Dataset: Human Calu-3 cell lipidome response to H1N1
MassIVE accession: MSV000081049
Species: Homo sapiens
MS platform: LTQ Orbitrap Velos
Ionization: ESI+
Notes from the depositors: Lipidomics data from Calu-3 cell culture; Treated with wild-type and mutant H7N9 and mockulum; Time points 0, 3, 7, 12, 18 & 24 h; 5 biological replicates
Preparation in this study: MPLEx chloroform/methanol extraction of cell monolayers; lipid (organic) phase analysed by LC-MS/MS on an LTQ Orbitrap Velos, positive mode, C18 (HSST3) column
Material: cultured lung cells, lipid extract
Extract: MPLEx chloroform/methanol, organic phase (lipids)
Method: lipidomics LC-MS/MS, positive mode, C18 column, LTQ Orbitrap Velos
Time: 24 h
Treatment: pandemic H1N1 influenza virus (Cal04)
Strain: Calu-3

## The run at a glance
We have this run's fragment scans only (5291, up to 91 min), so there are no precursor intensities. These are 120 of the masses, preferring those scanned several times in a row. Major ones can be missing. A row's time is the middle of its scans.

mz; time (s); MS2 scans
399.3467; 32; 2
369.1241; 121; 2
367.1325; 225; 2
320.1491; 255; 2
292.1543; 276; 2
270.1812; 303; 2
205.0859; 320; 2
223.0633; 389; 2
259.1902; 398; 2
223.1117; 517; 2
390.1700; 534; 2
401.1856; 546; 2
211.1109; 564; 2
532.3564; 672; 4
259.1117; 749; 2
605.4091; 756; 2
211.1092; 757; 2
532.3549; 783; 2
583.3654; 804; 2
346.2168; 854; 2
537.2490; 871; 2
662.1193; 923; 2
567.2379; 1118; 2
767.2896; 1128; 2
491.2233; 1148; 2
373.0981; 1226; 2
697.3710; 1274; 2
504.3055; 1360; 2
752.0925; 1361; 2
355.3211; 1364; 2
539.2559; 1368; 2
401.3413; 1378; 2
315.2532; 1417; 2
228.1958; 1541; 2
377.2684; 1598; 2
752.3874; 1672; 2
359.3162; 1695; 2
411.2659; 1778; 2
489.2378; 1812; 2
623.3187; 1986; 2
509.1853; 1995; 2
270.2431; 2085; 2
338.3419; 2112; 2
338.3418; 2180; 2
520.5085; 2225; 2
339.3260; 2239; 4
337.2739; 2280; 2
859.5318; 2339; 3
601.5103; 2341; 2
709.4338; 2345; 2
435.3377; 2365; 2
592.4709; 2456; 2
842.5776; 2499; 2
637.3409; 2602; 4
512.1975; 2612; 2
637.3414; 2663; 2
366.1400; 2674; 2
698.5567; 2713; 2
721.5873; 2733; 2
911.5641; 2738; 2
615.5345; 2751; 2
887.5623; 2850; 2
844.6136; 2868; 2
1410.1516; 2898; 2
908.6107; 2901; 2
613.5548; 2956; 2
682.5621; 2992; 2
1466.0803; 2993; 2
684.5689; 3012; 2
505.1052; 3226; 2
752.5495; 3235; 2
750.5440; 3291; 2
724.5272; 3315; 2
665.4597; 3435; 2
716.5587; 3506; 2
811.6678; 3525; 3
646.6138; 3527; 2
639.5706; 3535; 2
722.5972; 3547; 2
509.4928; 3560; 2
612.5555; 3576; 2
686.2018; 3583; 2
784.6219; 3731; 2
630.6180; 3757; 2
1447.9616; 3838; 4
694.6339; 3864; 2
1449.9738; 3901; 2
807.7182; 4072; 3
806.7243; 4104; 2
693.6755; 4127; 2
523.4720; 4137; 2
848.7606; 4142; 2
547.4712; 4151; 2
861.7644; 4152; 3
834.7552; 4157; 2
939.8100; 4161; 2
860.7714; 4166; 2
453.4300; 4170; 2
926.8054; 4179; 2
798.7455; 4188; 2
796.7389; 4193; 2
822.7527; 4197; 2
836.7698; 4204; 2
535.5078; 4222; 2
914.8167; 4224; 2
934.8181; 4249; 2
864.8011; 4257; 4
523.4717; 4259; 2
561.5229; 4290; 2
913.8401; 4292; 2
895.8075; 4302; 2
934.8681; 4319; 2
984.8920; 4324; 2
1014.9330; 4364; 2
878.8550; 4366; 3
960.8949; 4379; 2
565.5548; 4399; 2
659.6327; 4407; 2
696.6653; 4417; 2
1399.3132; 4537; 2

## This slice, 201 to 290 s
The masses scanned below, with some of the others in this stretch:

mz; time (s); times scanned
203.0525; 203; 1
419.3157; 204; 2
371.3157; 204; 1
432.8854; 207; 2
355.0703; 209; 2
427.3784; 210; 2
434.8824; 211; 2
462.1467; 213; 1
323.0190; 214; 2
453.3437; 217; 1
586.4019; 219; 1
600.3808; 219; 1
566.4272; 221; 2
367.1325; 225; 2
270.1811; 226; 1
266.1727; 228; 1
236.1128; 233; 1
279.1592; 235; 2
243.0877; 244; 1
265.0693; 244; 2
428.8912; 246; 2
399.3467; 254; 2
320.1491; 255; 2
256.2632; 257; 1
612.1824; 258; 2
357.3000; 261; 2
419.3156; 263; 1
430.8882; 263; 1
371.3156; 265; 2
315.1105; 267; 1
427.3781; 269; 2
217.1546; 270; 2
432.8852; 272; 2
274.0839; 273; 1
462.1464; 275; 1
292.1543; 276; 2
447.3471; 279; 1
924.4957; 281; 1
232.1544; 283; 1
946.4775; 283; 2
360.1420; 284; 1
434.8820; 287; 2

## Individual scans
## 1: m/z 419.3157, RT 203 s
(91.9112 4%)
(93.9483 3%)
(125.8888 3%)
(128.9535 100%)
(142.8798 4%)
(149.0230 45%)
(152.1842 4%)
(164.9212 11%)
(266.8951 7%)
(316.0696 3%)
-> Ion formula probably C26H43O4+. Some main peaks are unassigned, so the spectrum may be mixed.

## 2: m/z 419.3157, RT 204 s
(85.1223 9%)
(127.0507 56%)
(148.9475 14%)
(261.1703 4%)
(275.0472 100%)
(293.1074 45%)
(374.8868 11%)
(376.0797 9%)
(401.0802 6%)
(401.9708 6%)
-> Ion formula probably C26H43O4+. This scan alone may not settle the call. Some main peaks are unassigned, so the spectrum may be mixed.

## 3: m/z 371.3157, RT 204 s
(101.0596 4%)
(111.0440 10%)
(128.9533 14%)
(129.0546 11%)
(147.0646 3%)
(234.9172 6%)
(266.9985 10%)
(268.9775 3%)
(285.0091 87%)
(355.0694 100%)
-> Reads as siloxane background ion. Estimated probability 0.95.

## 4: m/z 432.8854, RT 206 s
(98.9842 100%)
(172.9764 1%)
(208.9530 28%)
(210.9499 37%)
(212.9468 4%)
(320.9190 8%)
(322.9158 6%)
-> Reads as inorganic or metal-containing ion. Estimated probability 0.80.

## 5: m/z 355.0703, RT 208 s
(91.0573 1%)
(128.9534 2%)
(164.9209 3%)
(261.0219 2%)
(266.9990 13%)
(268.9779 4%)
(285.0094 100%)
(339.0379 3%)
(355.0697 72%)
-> Reads as siloxane background ion. Estimated probability 0.95.

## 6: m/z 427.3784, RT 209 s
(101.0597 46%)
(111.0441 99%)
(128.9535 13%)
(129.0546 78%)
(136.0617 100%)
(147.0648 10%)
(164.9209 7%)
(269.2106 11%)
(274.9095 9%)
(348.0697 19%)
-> Fragments with one fitting formula: 129.0546 C6H9O3+, 111.0441 C6H7O2+, 101.0597 C5H9O2+.

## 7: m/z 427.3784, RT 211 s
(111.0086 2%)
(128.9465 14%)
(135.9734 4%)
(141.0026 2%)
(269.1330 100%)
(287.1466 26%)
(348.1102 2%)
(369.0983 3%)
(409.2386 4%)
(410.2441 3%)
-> Composition C26H51O4+; not identified further. This scan alone may not settle the call. Some main peaks are unassigned, so the spectrum may be mixed.

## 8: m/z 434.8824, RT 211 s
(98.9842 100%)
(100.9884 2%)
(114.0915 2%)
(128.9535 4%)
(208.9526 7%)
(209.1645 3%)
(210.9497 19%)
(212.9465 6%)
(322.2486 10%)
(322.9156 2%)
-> Reads as inorganic or metal-containing ion. Estimated probability 0.80.

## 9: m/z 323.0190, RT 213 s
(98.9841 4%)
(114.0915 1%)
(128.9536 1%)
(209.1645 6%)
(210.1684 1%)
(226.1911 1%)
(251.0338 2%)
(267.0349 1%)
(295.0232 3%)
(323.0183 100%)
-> Mass differences fit CO to 295.0232. Fragments with one fitting formula: 114.0915 C6H12NO+.

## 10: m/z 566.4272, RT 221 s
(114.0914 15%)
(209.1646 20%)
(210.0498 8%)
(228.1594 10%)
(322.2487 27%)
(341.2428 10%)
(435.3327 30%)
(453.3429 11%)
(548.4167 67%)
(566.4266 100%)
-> Tentatively O=C1CCCCCNC(=O)CCCCCNC(=O)CCCCCNC(=O)CCCCCNC(=O)CCCCCN1 (C30H55N5O5, [M+H]+). Estimated probability 0.57.
Chance of each structure for C30H55N5O5 [M+H]+:
57% O=C1CCCCCNC(=O)CCCCCNC(=O)CCCCCNC(=O)CCCCCNC(=O)CCCCCN1
43% none of these
Annotated peaks:
114.0914 C6H12NO+
209.1646 C12H21N2O+
210.0498 C8H8N3O4+
228.1594 C12H22NO3+
322.2487 C18H32N3O2+
341.2428 C18H33N2O4+
435.3327 C24H43N4O3+
453.3429 C24H45N4O4+
548.4167 C30H54N5O4+ (H2O lost)
566.4266 C30H56N5O5+ (precursor)

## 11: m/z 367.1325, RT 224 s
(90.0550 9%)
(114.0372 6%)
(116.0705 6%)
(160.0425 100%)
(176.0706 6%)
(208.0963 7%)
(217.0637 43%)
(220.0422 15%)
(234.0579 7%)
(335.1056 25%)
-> [M+H]+ of C17H22N2O5S, probably COC(=O)C(NC(=O)Cc1ccccc1)C1NC(C(=O)O)C(C)(C)S1. Estimated probability 0.72. Class: Carboxylic acids and derivatives.
Chance of each structure for C17H22N2O5S [M+H]+:
72% COC(=O)C(NC(=O)Cc1ccccc1)C1NC(C(=O)O)C(C)(C)S1
28% none of these
Annotated peaks:
90.0550 C3H8NO2+
114.0372 C5H8NS+
116.0705 C5H10NO2+
160.0425 C6H10NO2S+ from *C1NC(C(=O)O)C(C)(C)S1
176.0706 C10H10NO2+
208.0963 C11H14NO3+ from *C(NC(=O)Cc1ccccc1)C(=O)OC
220.0422 C11H10NO2S+
234.0579 C12H12NO2S+
335.1056 C16H19N2O4S+ (CH4O lost)

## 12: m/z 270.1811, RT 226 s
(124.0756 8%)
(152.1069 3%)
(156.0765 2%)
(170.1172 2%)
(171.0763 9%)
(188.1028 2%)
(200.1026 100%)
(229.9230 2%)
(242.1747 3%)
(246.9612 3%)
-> Candidate ion formulas, none certain: C13H24N3O3+ 0.80. The first would be C13H23N3O3 as [M+H]+. Under C13H24N3O3+: assigned ions: 200.1026 C8H14N3O3+, 171.0763 C7H11N2O3+, 124.0756 C7H10NO+.

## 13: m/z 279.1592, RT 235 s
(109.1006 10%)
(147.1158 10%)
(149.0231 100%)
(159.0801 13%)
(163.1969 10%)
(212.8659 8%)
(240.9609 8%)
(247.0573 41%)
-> C16H23O4+; most likely C16H22O4 as [M+H]+. No structure assigned. Estimated probability 0.95. Class: Benzene and substituted derivatives.
Annotated peaks:
109.1006 C8H13+
147.1158 C11H15+
149.0231 C8H5O3+
159.0801 C11H11O+

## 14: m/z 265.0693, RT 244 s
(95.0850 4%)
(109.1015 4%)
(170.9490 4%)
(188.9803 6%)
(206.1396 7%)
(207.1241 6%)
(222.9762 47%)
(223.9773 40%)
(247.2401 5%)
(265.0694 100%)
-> Fragments with one fitting formula: 109.1015 C8H13+, 95.0850 C7H11+.

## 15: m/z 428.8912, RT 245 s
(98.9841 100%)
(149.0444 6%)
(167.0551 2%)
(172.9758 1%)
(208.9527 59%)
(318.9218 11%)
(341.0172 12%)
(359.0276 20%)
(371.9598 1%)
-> [M+H]+ of C9H15Cl6O4P; probably Tris(1,3-dichloro-2-propyl) phosphate, O=P(OC(CCl)CCl)(OC(CCl)CCl)OC(CCl)CCl or a near isomer. Estimated probability 0.77.
Chance of each structure for C9H15Cl6O4P [M+H]+:
40% Tris(1,3-dichloro-2-propyl) phosphate, O=P(OC(CCl)CCl)(OC(CCl)CCl)OC(CCl)CCl
60% none of these
Annotated peaks:
208.9527 C3H8Cl2O4P+

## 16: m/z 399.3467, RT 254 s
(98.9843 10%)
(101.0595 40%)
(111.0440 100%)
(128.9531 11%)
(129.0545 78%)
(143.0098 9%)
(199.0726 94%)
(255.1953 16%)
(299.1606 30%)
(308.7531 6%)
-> C24H47O4+; most likely C24H46O4 as [M+H]+. No structure assigned. Estimated probability 0.97. Class: Fatty Acyls.
Chance of each structure for C24H46O4 [M+H]+:
13% bis(7-methyloctyl) hexanedioate, CC(C)CCCCCCOC(=O)CCCCC(=O)OCCCCCCC(C)C
5% bis(3,5,5-trimethylhexyl) hexanedioate, CC(CCOC(=O)CCCCC(=O)OCCC(C)CC(C)(C)C)CC(C)(C)C
4% dinonyl hexanedioate, CCCCCCCCCOC(=O)CCCCC(=O)OCCCCCCCCC
78% none of these
Annotated peaks:
101.0595 C5H9O2+
111.0440 C6H7O2+
129.0545 C6H9O3+
255.1953 C15H27O3+

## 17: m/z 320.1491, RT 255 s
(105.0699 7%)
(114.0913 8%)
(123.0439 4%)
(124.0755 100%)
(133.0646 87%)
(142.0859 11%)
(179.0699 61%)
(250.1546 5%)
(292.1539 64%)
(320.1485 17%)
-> Composition C17H22NO5+; not identified further. Estimated probability 0.98.
Annotated peaks:
105.0699 C8H9+
114.0913 C6H12NO+
124.0755 C7H10NO+
133.0646 C9H9O+
142.0859 C7H12NO2+
179.0699 C10H11O3+
292.1539 C16H22NO4+ (CO lost)
320.1485 C17H22NO5+ (precursor)

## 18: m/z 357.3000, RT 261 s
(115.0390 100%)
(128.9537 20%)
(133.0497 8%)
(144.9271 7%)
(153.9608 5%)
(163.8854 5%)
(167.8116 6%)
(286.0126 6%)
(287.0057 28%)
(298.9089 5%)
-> C21H41O4+; most likely C21H40O4 as [M+H]+. No structure assigned. Estimated probability 0.95. Class: Fatty Acyls.
Annotated peaks:
115.0390 C5H7O3+
133.0497 C5H9O4+

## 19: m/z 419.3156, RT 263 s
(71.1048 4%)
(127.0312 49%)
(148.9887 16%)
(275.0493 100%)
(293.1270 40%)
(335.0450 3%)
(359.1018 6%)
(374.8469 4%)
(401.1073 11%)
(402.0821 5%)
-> Ion formula probably C26H43O4+. This scan alone may not settle the call. Some main peaks are unassigned, so the spectrum may be mixed.

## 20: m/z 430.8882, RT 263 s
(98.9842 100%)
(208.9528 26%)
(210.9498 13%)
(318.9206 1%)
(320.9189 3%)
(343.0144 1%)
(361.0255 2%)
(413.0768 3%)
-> Reads as inorganic or metal-containing ion. Estimated probability 0.80.

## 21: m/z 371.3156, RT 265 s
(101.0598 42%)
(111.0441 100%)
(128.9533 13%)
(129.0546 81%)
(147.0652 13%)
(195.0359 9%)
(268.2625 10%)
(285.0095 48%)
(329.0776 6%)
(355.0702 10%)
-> C22H43O4+; most likely C22H42O4 as [M+H]+. No structure assigned. Estimated probability 0.87. Class: Fatty Acyls. This scan alone may not settle the call.
Annotated peaks:
101.0598 C5H9O2+
111.0441 C6H7O2+
129.0546 C6H9O3+
147.0652 C6H11O4+

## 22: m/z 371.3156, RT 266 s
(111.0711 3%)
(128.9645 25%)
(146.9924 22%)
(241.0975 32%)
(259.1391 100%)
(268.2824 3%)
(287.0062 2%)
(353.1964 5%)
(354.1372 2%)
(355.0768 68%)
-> Composition C22H43O4+; not identified further. This scan alone may not settle the call. Some main peaks are unassigned, so the spectrum may be mixed.

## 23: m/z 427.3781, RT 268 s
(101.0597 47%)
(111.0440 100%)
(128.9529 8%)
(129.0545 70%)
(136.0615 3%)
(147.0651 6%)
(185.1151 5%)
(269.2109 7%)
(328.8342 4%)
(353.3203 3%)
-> C26H51O4+; most likely C26H50O4 as [M+H]+. No structure assigned. Estimated probability 0.99. Class: Fatty Acyls.
Chance of each structure for C26H50O4 [M+H]+:
21% bis(8-methylnonyl) hexanedioate, CC(C)CCCCCCCOC(=O)CCCCC(=O)OCCCCCCCC(C)C
8% didecyl hexanedioate, CCCCCCCCCCOC(=O)CCCCC(=O)OCCCCCCCCCC
3% bis(5-methyl-2-propan-2-ylhexyl) hexanedioate, CC(C)CCC(COC(=O)CCCCC(=O)OCC(CCC(C)C)C(C)C)C(C)C
68% none of these
Annotated peaks:
101.0597 C5H9O2+
111.0440 C6H7O2+
129.0545 C6H9O3+
147.0651 C6H11O4+
269.2109 C16H29O3+

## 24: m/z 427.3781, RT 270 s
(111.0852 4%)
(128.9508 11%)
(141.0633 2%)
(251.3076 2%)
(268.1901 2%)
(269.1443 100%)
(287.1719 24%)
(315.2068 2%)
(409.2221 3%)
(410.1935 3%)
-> Composition C26H51O4+; not identified further. This scan alone may not settle the call. Some main peaks are unassigned, so the spectrum may be mixed.

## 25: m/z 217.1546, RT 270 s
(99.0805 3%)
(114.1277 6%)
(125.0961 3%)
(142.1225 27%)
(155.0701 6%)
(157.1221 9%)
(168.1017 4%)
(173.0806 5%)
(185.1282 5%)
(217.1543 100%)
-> Ion formula probably C10H21N2O3+. Estimated probability 0.69.
Annotated peaks:
99.0805 C6H11O+
114.1277 C7H16N+
125.0961 C8H13O+ (C2H8N2O2 lost)
142.1225 C8H16NO+ (C2H5NO2 lost)
157.1221 C9H17O2+ (CH4N2O lost)
168.1017 C9H14NO2+
185.1282 C9H17N2O2+ (CH4O lost)
217.1543 C10H21N2O3+ (precursor)

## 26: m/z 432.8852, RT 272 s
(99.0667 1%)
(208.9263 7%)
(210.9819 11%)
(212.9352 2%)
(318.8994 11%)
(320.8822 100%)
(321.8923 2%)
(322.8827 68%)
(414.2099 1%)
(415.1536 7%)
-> Reads as inorganic or metal-containing ion. This scan alone may not settle the call. Estimated probability 0.78.

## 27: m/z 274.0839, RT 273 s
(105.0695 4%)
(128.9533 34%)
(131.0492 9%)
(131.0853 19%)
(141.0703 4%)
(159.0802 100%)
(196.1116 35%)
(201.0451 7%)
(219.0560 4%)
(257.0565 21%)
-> Ion formula probably C11H17NO5P+. Estimated probability 0.50.
Annotated peaks:
105.0695 C8H9+
131.0492 C9H7O+
131.0853 C10H11+
141.0703 C11H9+
257.0565 C11H14O5P+ (NH3 lost)

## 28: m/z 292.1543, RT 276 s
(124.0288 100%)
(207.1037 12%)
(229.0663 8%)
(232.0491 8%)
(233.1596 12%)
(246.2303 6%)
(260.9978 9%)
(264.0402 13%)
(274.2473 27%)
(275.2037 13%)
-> Ion formula probably C16H22NO4+. This scan alone may not settle the call. Some main peaks are unassigned, so the spectrum may be mixed.

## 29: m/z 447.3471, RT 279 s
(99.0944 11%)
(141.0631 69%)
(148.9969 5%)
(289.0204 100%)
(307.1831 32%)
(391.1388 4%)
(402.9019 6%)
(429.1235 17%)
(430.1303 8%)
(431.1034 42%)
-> Ion formula probably C28H47O4+. This scan alone may not settle the call. Some main peaks are unassigned, so the spectrum may be mixed.

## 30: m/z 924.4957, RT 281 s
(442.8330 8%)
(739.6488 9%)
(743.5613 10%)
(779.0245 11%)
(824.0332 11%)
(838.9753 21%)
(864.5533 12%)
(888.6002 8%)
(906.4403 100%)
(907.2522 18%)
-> Ion formula probably C47H74NO17+. Some main peaks are unassigned, so the spectrum may be mixed.

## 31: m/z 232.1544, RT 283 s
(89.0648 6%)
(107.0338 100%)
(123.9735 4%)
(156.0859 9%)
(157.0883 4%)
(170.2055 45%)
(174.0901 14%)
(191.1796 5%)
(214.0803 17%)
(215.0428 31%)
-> Ion formula probably C11H22NO4+.

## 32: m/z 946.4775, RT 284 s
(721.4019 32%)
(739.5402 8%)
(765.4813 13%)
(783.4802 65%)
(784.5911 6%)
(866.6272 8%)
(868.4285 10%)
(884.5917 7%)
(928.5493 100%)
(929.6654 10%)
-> Ion formula probably C47H73NNaO17+. Estimated probability 0.56.
Annotated peaks:
721.4019 C35H61O15+
783.4802 C41H69NO13+•
868.4285 C41H67NNaO17+ (C6H6 lost)

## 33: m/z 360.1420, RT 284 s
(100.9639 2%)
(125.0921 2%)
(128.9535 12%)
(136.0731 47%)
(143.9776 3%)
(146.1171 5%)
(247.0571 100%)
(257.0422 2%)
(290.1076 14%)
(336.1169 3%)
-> C17H23NNaO6+; most likely C17H23NO6 as [M+Na]+. No structure assigned. Estimated probability 0.74.
Chance of each structure for C17H23NO6 [M+Na]+:
16% COc1cc(C=CC(=O)O)cc(OC)c1OC(=O)CCCCCN (in silico)
84% none of these
Annotated peaks:
136.0731 C6H11NNaO+
146.1171 C7H16NO2+
247.0571 C11H12NaO5+

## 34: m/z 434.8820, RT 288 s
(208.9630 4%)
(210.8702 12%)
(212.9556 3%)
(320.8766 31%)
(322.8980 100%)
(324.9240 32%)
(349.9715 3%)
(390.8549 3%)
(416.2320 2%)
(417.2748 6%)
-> Reads as inorganic or metal-containing ion. Estimated probability 0.65.

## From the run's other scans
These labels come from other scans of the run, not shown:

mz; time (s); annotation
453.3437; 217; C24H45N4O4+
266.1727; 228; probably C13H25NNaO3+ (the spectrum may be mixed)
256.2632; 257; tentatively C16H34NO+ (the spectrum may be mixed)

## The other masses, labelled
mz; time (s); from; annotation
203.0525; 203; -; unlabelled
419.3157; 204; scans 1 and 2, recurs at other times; tentatively C26H43O4+ (the spectrum may be mixed) (perhaps background, or a peak's tail)
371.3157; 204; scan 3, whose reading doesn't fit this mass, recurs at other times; unlabelled (perhaps background, or a peak's tail)
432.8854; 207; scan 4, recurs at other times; probably an inorganic or metal-containing ion (perhaps background, or a peak's tail)
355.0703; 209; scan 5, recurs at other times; probably a siloxane background ion (perhaps background, or a peak's tail)
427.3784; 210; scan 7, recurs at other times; probably C26H51O4+ (the spectrum may be mixed) (perhaps background, or a peak's tail)
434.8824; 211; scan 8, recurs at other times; probably an inorganic or metal-containing ion (perhaps background, or a peak's tail)
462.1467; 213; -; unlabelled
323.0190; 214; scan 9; unlabelled
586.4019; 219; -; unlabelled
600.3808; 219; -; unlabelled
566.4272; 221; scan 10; tentatively O=C1CCCCCNC(=O)CCCCCNC(=O)CCCCCNC(=O)CCCCCNC(=O)CCCCCN1, C30H55N5O5 [M+H]+, usually a lab contaminant
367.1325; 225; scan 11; likely COC(=O)C(NC(=O)Cc1ccccc1)C1NC(C(=O)O)C(C)(C)S1, C17H22N2O5S [M+H]+
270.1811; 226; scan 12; unlabelled
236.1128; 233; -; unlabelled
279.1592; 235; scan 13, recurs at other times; probably C16H22O4 [M+H]+ (perhaps background, or a peak's tail)
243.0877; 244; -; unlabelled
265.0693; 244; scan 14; unlabelled
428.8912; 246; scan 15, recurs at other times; likely Tris(1,3-dichloro-2-propyl) phosphate or an isomer, C9H15Cl6O4P [M+H]+, usually a lab contaminant (perhaps background, or a peak's tail)
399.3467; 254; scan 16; probably C24H46O4 [M+H]+
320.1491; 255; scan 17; C17H22NO5+
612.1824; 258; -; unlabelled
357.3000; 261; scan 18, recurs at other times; probably C21H40O4 [M+H]+ (perhaps background, or a peak's tail)
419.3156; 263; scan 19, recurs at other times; tentatively C26H43O4+ (the spectrum may be mixed) (perhaps background, or a peak's tail)
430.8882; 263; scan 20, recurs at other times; probably an inorganic or metal-containing ion (perhaps background, or a peak's tail)
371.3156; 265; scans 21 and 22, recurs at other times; probably C22H42O4 [M+H]+ (perhaps background, or a peak's tail)
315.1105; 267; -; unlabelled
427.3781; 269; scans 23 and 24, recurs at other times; probably C26H50O4 [M+H]+ (perhaps background, or a peak's tail)
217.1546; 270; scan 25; tentatively C10H21N2O3+
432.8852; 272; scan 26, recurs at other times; probably an inorganic or metal-containing ion (perhaps background, or a peak's tail)
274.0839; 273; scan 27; tentatively C11H17NO5P+
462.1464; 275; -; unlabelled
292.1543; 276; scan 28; tentatively C16H22NO4+ (the spectrum may be mixed)
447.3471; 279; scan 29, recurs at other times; tentatively C28H47O4+ (the spectrum may be mixed) (perhaps background, or a peak's tail)
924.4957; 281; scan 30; tentatively C47H74NO17+ (the spectrum may be mixed)
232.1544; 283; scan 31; tentatively C11H22NO4+
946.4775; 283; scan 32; tentatively C47H73NNaO17+
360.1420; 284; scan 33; probably C17H23NO6 [M+Na]+
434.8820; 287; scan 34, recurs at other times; probably an inorganic or metal-containing ion (perhaps background, or a peak's tail)